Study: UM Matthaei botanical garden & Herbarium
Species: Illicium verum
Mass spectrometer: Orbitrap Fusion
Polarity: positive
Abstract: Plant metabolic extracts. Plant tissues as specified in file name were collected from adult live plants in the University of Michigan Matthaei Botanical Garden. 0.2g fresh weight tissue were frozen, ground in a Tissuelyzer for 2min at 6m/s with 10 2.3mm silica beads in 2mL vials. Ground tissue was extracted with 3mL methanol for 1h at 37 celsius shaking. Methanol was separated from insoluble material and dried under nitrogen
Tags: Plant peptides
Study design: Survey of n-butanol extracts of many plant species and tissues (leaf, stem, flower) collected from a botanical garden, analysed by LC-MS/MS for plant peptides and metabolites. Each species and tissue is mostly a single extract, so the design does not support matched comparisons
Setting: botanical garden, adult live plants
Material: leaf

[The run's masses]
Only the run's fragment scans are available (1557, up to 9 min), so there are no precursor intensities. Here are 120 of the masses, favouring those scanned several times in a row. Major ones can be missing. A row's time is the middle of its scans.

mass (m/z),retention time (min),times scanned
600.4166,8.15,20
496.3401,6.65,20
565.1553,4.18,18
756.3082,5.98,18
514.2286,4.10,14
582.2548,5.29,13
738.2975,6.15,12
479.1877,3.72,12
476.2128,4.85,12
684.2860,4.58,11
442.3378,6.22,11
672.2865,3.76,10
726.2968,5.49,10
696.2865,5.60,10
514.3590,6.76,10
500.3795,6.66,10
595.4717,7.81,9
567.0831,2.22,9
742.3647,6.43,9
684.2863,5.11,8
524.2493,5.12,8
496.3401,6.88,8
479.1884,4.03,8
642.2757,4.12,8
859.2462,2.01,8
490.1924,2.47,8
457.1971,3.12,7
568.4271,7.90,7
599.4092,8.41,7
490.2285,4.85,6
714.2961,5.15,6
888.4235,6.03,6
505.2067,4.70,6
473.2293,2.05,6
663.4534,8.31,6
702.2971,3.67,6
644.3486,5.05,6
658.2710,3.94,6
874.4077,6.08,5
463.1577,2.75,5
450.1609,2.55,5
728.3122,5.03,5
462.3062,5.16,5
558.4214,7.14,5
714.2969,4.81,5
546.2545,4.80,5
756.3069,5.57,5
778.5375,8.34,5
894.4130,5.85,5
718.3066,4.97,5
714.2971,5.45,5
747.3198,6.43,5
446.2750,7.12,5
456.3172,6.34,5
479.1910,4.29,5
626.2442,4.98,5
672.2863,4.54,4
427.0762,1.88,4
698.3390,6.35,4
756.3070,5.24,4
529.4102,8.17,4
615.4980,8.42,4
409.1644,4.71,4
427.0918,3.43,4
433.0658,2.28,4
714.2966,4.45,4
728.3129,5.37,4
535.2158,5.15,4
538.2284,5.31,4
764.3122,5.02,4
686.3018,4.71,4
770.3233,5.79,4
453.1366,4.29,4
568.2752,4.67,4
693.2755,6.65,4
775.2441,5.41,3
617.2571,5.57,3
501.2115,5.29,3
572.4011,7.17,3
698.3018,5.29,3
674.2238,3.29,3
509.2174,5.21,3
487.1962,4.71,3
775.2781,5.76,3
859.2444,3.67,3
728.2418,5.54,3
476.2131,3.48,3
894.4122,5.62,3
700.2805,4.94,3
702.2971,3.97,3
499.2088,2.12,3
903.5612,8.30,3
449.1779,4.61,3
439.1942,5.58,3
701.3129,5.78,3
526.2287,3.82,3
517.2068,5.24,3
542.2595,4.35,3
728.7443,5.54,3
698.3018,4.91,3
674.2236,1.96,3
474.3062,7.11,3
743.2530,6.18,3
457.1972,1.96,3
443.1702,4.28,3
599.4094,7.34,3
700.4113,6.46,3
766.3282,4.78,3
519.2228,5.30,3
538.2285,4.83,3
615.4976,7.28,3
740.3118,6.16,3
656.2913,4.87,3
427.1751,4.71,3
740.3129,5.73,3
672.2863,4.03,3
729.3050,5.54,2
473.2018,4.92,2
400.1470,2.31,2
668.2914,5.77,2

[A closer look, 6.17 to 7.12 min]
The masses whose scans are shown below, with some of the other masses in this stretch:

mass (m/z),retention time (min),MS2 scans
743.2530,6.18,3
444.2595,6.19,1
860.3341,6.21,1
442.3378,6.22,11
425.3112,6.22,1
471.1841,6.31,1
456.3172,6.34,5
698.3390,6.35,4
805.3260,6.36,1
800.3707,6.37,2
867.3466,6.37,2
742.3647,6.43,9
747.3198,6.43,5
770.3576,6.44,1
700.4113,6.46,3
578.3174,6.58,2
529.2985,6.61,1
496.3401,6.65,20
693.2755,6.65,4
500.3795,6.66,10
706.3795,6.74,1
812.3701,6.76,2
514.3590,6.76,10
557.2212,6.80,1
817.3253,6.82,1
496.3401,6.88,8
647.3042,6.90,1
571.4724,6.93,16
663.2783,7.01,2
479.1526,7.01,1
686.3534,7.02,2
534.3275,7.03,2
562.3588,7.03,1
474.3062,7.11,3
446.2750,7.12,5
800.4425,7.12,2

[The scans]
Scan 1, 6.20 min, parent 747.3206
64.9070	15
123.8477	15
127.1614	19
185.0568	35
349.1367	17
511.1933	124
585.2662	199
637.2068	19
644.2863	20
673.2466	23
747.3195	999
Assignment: Ion formula C36H52NaO15+; adduct and structure open.
Annotated peaks: 185.0568: C10H10NaO2+; 511.1933: C26H32NaO9+; 585.2662: C30H42NaO10+; 673.2466: C32H42NaO14+ (loss of C4H10O); 747.3195: precursor

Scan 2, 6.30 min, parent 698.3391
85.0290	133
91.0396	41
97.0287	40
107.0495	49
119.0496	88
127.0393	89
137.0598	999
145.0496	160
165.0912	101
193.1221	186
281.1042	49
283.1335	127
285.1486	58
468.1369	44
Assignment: Ion C34H52NO14+, likely [M+NH4]+ of C34H48O14; structure open.
Annotated peaks: 85.0290: C4H5O2+; 91.0396: C3H7O3+; 97.0287: C5H5O2+; 107.0495: C7H7O+; 119.0496: C8H7O+; 127.0393: C6H7O3+; 145.0496: C6H9O4+; 165.0912: C10H13O2+; 193.1221: C12H17O2+; 283.1335: C18H19O3+; 285.1486: C18H21O3+; 468.1369: C17H26NO14+

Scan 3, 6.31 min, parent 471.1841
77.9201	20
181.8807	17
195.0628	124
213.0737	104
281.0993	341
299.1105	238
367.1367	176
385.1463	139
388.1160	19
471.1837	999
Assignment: [M+Na]+ of C20H32O11, probably CC(O)CC(=O)OC(C)CC(=O)OC(C)CC(=O)OC(C)CC(=O)OC(C)CC(=O)O.
Annotated peaks: 195.0628: C8H12NaO4+; 213.0737: C8H14NaO5+; 281.0993: C12H18NaO6+; 299.1105: C12H20NaO7+; 367.1367: C16H24NaO8+; 385.1463: C16H26NaO9+ (loss of C4H6O2); 471.1837: precursor
Chance of each structure for C20H32O11 [M+Na]+: CC(O)CC(=O)OC(C)CC(=O)OC(C)CC(=O)OC(C)CC(=O)OC(C)CC(=O)O, p=0.78; other, p=0.22

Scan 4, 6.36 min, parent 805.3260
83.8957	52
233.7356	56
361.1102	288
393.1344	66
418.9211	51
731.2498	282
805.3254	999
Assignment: Ion formula probably C38H54NaO17+.
Annotated peaks: 361.1102: C13H22NaO10+; 393.1344: C23H21O6+; 731.2498: C34H44NaO16+ (loss of C4H10O); 805.3254: precursor

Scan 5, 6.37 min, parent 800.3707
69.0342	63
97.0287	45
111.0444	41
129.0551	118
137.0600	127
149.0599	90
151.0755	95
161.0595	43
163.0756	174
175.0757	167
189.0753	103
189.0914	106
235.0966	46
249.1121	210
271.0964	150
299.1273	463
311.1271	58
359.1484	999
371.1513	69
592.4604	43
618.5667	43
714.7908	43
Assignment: Ion formula probably C38H58NO17+.
Annotated peaks: 69.0342: C4H5O+; 97.0287: C5H5O2+; 111.0444: C6H7O2+; 129.0551: C6H9O3+; 149.0599: C9H9O2+; 151.0755: C9H11O2+; 161.0595: C10H9O2+; 163.0756: C10H11O2+; 175.0757: C11H11O2+; 189.0753: C8H13O5+; 189.0914: C12H13O2+; 235.0966: C13H15O4+; 249.1121: C14H17O4+; 271.0964: C16H15O4+; 299.1273: C18H19O4+; 311.1271: C19H19O4+; 359.1484: C20H23O6+

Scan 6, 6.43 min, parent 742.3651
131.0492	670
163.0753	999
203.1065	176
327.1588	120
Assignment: Ion formula probably C36H56NO15+. Another ion of the same compound would help confirm this.
Annotated peaks: 131.0492: C9H7O+; 163.0753: C10H11O2+; 203.1065: C13H15O2+; 327.1588: C20H23O4+

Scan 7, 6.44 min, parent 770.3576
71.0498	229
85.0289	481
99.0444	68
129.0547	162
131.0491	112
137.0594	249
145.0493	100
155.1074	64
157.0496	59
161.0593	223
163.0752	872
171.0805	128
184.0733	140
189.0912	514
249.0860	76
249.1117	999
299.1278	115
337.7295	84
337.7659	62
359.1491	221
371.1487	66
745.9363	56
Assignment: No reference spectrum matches. No formula scored well. Fragments with one fitting formula: 155.1074 C9H15O2+, 99.0444 C5H7O2+, 85.0289 C4H5O2+, 71.0498 C4H7O+.

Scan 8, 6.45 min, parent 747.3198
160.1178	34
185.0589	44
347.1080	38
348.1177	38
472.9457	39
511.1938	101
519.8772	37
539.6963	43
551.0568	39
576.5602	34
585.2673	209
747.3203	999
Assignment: Ion formula C36H52NaO15+; adduct and structure open.
Annotated peaks: 185.0589: C12H9O2+; 347.1080: C25H15O2+; 348.1177: C16H21NaO7+•; 511.1938: C26H32NaO9+; 585.2673: C30H42NaO10+; 747.3203: precursor

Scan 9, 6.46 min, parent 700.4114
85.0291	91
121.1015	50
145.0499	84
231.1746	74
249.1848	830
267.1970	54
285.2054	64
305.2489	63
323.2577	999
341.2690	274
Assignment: Ion C32H62NO15+, likely [M+NH4]+ of C32H58O15; structure open.
Annotated peaks: 85.0291: C4H5O2+; 121.1015: C9H13+; 145.0499: C6H9O4+; 231.1746: C16H23O+; 249.1848: C16H25O2+; 267.1970: C16H27O3+; 285.2054: C16H29O4+; 305.2489: C20H33O2+; 323.2577: C20H35O3+; 341.2690: C20H37O4+

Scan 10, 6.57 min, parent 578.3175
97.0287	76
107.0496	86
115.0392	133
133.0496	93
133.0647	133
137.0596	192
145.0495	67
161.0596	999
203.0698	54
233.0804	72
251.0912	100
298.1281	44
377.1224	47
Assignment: Ion formula probably C27H48NO12+.
Annotated peaks: 97.0287: C5H5O2+; 107.0496: C7H7O+; 115.0392: C5H7O3+; 133.0496: C5H9O4+; 133.0647: C9H9O+; 145.0495: C6H9O4+; 161.0596: C10H9O2+; 203.0698: C12H11O3+; 233.0804: C13H13O4+; 251.0912: C13H15O5+; 298.1281: C14H20NO6+

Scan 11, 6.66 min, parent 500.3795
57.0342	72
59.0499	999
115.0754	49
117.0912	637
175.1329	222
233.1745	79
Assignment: [M+NH4]+ of C24H50O9, probably PPG (8), CC(O)COC(C)COC(C)COC(C)COC(C)COC(C)COC(C)COC(C)CO. Likely class: Organooxygen compounds.
Annotated peaks: 57.0342: C3H5O+; 59.0499: C3H7O+; 115.0754: C6H11O2+; 117.0912: C6H13O2+; 175.1329: C9H19O3+; 233.1745: C12H25O4+
Chance of each structure for C24H50O9 [M+NH4]+: PPG (8), CC(O)COC(C)COC(C)COC(C)COC(C)COC(C)COC(C)COC(C)CO, p=0.72; CC(O)COC(C)COC(C)COC(C)COCC(C)OCC(C)OCC(C)OCC(C)O, p=0.06; other, p=0.22

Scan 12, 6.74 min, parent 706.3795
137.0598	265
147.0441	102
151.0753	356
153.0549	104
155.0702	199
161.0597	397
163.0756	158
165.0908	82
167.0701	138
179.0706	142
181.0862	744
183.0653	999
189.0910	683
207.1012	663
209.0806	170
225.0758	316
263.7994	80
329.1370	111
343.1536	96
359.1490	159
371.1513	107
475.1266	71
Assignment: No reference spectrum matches. Tentative formulas, best first: C37H56NO12+, score 0.13.

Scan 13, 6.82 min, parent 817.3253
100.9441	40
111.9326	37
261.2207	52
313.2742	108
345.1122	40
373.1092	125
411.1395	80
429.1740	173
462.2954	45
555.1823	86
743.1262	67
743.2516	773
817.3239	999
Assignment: Ion C39H54NaO17+, likely [M+Na]+ of C39H54O17; structure open. Another ion of the same compound would help confirm this.
Annotated peaks: 313.2742: C19H37O3+; 555.1823: C27H32NaO11+; 743.2516: C35H44NaO16+ (loss of C4H10O); 817.3239: precursor

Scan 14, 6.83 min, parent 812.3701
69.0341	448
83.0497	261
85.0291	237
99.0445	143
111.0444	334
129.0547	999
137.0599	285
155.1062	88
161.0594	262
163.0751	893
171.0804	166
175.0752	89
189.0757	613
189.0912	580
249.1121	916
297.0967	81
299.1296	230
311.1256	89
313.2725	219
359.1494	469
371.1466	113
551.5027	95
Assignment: Comes out with scan 13, and the two masses fit one molecule, C39H54O17, as [M+Na]+ there and [M+NH4]+ here. So this ion is probably C39H58NO17+.
Annotated peaks: 69.0341: C4H5O+; 83.0497: C5H7O+; 85.0291: C4H5O2+; 99.0445: C5H7O2+; 111.0444: C6H7O2+; 129.0547: C6H9O3+; 155.1062: C9H15O2+; 161.0594: C10H9O2+; 163.0751: C10H11O2+; 171.0804: C12H11O+; 175.0752: C11H11O2+; 189.0757: C8H13O5+; 189.0912: C12H13O2+; 249.1121: C14H17O4+; 297.0967: C14H17O7+; 299.1296: C18H19O4+; 313.2725: C19H37O3+; 359.1494: C20H23O6+

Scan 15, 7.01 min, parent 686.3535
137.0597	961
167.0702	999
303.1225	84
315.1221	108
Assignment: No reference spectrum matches. Tentative formulas, best first: C37H52NO11+, score 0.22.

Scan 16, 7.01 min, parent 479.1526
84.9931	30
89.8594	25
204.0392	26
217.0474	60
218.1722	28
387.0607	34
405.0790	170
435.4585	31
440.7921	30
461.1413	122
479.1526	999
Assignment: Ion formula C21H28NaO11+; adduct and structure open.
Annotated peaks: 84.9931: C3HO3+; 204.0392: C9H9NaO4+•; 217.0474: C10H10NaO4+; 405.0790: C17H18NaO10+ (loss of C4H10O); 461.1413: C21H26NaO10+ (loss of H2O); 479.1526: precursor

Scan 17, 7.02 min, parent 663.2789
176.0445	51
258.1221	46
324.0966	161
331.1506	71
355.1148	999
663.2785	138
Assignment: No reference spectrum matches. Tentative formulas, best first: C35H44NaO11+, score 0.20.

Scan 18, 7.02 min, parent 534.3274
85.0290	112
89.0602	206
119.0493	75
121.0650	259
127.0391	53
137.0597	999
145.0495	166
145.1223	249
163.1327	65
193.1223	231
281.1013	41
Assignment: Ion C26H48NO10+, likely [M+NH4]+ of C26H44O10; structure open.
Annotated peaks: 85.0290: C4H5O2+; 89.0602: C4H9O2+; 119.0493: C8H7O+; 121.0650: C8H9O+; 127.0391: C6H7O3+; 145.0495: C6H9O4+; 145.1223: C8H17O2+; 163.1327: C8H19O3+; 193.1223: C12H17O2+; 281.1013: C14H17O6+

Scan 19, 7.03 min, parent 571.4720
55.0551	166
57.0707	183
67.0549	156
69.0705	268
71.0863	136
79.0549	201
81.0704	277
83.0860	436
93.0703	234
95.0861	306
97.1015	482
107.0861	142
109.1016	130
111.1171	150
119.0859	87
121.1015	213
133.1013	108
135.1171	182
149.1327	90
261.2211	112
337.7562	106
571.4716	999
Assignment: Ion formula probably C37H63O4+.
Annotated peaks: 55.0551: C4H7+; 57.0707: C4H9+; 67.0549: C5H7+; 69.0705: C5H9+; 71.0863: C5H11+; 79.0549: C6H7+; 81.0704: C6H9+; 83.0860: C6H11+; 93.0703: C7H9+; 95.0861: C7H11+; 97.1015: C7H13+; 107.0861: C8H11+; 109.1016: C8H13+; 111.1171: C8H15+; 119.0859: C9H11+; 121.1015: C9H13+; 133.1013: C10H13+; 135.1171: C10H15+; 149.1327: C11H17+; 261.2211: C18H29O+; 571.4716: precursor

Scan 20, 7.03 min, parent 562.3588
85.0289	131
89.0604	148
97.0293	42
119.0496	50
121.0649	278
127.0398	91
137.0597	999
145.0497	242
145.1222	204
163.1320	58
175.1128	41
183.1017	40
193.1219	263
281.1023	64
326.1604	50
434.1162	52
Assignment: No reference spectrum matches. Tentative formulas, best first: C28H52NO10+, score 0.57. If C28H52NO10+: fragment formulas: 281.1023 C14H17O6+, 193.1219 C12H17O2+, 183.1017 C10H15O3+, 175.1128 C12H15O+, 163.1320 C8H19O3+, 145.1222 C8H17O2+, 145.0497 C6H9O4+, 127.0398 C6H7O3+, 121.0649 C8H9O+, 119.0496 C8H7O+, 97.0293 C5H5O2+, 89.0604 C4H9O2+, 85.0289 C4H5O2+.

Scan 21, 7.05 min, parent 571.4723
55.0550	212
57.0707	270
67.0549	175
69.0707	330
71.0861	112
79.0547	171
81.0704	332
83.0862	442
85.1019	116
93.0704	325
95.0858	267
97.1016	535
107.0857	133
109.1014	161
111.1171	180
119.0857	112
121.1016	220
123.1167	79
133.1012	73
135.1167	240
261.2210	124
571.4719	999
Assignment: Ion formula probably C37H63O4+.
Annotated peaks: 55.0550: C4H7+; 57.0707: C4H9+; 67.0549: C5H7+; 69.0707: C5H9+; 71.0861: C5H11+; 79.0547: C6H7+; 81.0704: C6H9+; 83.0862: C6H11+; 85.1019: C6H13+; 93.0704: C7H9+; 95.0858: C7H11+; 97.1016: C7H13+; 107.0857: C8H11+; 109.1014: C8H13+; 111.1171: C8H15+; 119.0857: C9H11+; 121.1016: C9H13+; 123.1167: C9H15+; 133.1012: C10H13+; 135.1167: C10H15+; 261.2210: C18H29O+; 571.4719: precursor

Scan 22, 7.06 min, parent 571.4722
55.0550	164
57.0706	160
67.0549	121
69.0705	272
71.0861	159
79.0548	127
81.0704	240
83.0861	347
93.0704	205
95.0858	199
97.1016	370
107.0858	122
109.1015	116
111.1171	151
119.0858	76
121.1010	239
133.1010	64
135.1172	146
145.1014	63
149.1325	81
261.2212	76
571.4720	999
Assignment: Ion formula probably C37H63O4+.
Annotated peaks: 55.0550: C4H7+; 57.0706: C4H9+; 67.0549: C5H7+; 69.0705: C5H9+; 71.0861: C5H11+; 79.0548: C6H7+; 81.0704: C6H9+; 83.0861: C6H11+; 93.0704: C7H9+; 95.0858: C7H11+; 97.1016: C7H13+; 107.0858: C8H11+; 109.1015: C8H13+; 111.1171: C8H15+; 119.0858: C9H11+; 121.1010: C9H13+; 133.1010: C10H13+; 135.1172: C10H15+; 145.1014: C11H13+; 149.1325: C11H17+; 261.2212: C18H29O+; 571.4720: precursor

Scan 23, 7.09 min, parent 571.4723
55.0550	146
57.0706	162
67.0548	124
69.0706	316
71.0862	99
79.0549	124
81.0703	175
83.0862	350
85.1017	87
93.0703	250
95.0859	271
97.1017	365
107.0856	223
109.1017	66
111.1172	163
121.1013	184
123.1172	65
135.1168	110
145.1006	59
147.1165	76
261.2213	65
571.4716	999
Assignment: Ion formula probably C37H63O4+.
Annotated peaks: 55.0550: C4H7+; 57.0706: C4H9+; 67.0548: C5H7+; 69.0706: C5H9+; 71.0862: C5H11+; 79.0549: C6H7+; 81.0703: C6H9+; 83.0862: C6H11+; 85.1017: C6H13+; 93.0703: C7H9+; 95.0859: C7H11+; 97.1017: C7H13+; 107.0856: C8H11+; 109.1017: C8H13+; 111.1172: C8H15+; 121.1013: C9H13+; 123.1172: C9H15+; 135.1168: C10H15+; 145.1006: C11H13+; 147.1165: C11H15+; 261.2213: C18H29O+; 571.4716: precursor

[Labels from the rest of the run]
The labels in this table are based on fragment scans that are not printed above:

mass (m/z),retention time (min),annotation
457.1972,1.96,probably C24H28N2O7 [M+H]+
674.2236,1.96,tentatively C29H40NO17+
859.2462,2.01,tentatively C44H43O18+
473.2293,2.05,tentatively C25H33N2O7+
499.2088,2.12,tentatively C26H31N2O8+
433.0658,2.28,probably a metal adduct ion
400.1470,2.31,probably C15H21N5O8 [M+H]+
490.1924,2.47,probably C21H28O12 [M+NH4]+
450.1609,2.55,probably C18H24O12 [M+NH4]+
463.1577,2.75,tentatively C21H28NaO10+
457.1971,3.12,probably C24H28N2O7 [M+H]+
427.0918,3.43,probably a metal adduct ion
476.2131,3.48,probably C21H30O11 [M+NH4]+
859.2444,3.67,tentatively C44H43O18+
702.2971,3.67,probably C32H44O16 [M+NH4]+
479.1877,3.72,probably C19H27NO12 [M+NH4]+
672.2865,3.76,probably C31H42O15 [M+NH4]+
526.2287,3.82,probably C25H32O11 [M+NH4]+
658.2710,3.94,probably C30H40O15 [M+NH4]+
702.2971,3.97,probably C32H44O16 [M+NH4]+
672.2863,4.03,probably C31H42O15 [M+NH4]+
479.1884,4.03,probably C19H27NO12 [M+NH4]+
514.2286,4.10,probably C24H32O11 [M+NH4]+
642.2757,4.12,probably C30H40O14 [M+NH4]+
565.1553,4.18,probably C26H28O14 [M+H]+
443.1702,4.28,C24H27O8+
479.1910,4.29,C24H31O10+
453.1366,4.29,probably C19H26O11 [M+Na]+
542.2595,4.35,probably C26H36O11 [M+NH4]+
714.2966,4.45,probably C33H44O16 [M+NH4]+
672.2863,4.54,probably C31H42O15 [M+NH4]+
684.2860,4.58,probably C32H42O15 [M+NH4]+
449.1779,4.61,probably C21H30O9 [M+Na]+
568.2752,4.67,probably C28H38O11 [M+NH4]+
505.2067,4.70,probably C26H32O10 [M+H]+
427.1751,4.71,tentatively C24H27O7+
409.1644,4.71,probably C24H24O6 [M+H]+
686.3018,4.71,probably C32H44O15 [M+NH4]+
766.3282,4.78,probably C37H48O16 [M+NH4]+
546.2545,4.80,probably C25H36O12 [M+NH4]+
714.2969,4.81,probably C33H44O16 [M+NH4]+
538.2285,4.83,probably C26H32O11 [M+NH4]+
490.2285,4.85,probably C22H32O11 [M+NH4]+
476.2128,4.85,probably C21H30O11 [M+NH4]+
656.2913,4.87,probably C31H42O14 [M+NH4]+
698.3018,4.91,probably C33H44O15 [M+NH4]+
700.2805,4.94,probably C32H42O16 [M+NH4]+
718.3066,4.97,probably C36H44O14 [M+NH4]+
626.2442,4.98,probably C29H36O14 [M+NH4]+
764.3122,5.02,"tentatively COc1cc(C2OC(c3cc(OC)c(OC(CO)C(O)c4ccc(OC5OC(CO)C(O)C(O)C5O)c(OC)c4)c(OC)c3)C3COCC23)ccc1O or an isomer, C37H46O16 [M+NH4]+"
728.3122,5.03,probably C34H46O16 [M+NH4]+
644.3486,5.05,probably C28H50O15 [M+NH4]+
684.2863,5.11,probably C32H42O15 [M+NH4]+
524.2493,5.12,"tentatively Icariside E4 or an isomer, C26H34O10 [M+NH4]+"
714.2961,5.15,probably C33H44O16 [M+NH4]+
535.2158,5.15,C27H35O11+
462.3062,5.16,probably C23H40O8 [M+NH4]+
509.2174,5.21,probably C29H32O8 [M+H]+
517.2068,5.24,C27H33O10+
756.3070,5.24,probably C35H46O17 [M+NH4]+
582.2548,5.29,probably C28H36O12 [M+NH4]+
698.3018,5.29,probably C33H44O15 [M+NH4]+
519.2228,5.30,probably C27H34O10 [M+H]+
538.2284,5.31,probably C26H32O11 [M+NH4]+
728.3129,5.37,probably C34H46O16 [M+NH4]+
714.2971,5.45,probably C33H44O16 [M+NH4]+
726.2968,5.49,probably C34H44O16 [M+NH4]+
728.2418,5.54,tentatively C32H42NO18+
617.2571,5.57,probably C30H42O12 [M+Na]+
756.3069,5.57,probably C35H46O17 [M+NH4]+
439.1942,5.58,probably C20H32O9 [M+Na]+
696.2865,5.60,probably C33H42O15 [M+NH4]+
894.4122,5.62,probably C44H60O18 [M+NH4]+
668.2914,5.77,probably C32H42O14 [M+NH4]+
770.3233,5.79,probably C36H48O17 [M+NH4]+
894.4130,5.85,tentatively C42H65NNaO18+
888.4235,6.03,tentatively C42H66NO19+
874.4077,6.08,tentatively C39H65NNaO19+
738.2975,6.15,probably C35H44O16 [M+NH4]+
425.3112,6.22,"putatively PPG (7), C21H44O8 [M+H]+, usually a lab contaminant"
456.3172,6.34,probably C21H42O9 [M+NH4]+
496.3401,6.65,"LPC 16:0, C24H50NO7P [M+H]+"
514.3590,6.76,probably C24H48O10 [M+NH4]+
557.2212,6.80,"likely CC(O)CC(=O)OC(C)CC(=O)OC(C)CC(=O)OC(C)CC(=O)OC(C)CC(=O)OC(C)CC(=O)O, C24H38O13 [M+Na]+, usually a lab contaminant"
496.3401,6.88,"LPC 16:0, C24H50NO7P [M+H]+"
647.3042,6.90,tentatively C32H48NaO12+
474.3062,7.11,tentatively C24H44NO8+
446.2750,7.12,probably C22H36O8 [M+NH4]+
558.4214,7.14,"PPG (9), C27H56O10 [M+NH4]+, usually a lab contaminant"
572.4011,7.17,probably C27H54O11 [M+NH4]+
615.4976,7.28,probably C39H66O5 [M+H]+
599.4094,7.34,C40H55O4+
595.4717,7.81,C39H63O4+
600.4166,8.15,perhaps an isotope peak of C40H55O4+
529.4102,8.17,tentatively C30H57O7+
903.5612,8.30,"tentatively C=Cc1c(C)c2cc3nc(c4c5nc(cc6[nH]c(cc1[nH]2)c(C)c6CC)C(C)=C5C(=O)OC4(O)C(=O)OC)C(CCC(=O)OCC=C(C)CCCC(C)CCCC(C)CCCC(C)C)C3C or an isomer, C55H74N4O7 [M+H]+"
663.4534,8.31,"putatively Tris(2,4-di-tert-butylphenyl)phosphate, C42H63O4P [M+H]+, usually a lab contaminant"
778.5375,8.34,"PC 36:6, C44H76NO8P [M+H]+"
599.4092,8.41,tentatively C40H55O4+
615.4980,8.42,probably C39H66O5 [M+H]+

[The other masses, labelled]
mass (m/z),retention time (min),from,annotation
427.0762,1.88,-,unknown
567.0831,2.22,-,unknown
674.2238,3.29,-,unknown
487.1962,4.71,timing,probably [M+H-H2O]+ of the molecule that gives 505.2067 (C26H32O10)
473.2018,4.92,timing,probably [M+H]+ of the molecule that gives 490.2285 (C22H32O11)
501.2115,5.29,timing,probably [M+H-H2O]+ of the molecule that gives 519.2228 (C27H34O10)
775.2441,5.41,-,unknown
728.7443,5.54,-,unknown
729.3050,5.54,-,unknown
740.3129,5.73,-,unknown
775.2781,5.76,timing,probably [M+Na]+ of the molecule that gives 770.3233 (C36H48O17)
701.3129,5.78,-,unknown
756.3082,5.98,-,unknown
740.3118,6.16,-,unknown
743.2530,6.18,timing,probably [M+Na]+ of the molecule that gives 738.2975 (C35H44O16)
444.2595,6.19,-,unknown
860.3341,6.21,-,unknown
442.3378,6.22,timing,"probably [M+NH4]+ of the molecule that gives 425.3112 (putatively PPG (7)), usually a lab contaminant"
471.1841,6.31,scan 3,"likely CC(O)CC(=O)OC(C)CC(=O)OC(C)CC(=O)OC(C)CC(=O)OC(C)CC(=O)O, C20H32O11 [M+Na]+"
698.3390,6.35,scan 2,probably C34H48O14 [M+NH4]+
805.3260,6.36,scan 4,tentatively C38H54NaO17+
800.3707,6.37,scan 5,tentatively C38H58NO17+
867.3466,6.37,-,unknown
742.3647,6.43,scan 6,tentatively C36H56NO15+
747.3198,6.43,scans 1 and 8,C36H52NaO15+
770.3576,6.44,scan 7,unknown
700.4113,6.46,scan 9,probably C32H58O15 [M+NH4]+
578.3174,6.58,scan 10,tentatively C27H48NO12+
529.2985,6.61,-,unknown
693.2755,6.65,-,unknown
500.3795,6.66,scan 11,"likely PPG (8), C24H50O9 [M+NH4]+, usually a lab contaminant"
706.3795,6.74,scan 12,unknown
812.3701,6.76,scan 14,probably C39H54O17 [M+NH4]+
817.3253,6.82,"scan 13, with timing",probably [M+Na]+ of the molecule that gives 812.3701 (C39H54O17)
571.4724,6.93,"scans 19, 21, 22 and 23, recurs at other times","tentatively C37H63O4+ (perhaps background, or a peak's tail)"
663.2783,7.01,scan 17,unknown
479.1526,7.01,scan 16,C21H28NaO11+
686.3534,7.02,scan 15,unknown
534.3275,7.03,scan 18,probably C26H44O10 [M+NH4]+
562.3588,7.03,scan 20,unknown
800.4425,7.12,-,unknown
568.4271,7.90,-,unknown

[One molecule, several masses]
- At 4.70 min, 2 masses probably come from one molecule, C26H32O10: 505.2067 [M+H]+ and 487.1962 [M+H-H2O]+.
- At 4.85 min, 2 masses probably come from one molecule, C22H32O11: 490.2285 [M+NH4]+ and 473.2018 [M+H]+.
- At 5.30 min, 2 masses probably come from one molecule, C27H34O10: 519.2228 [M+H]+ and 501.2115 [M+H-H2O]+.
- At 5.79 min, 2 masses probably come from one molecule, C36H48O17: 770.3233 [M+NH4]+ and 775.2781 [M+Na]+.
- At 6.15 min, 2 masses probably come from one molecule, C35H44O16: 738.2975 [M+NH4]+ and 743.2530 [M+Na]+.
- At 6.22 min, 2 masses probably come from one molecule, putatively PPG (7) (C21H44O8), usually a lab contaminant: 425.3112 [M+H]+ and 442.3378 [M+NH4]+.
- At 6.76 min, 2 masses probably come from one molecule, C39H54O17: 812.3701 [M+NH4]+ and 817.3253 [M+Na]+.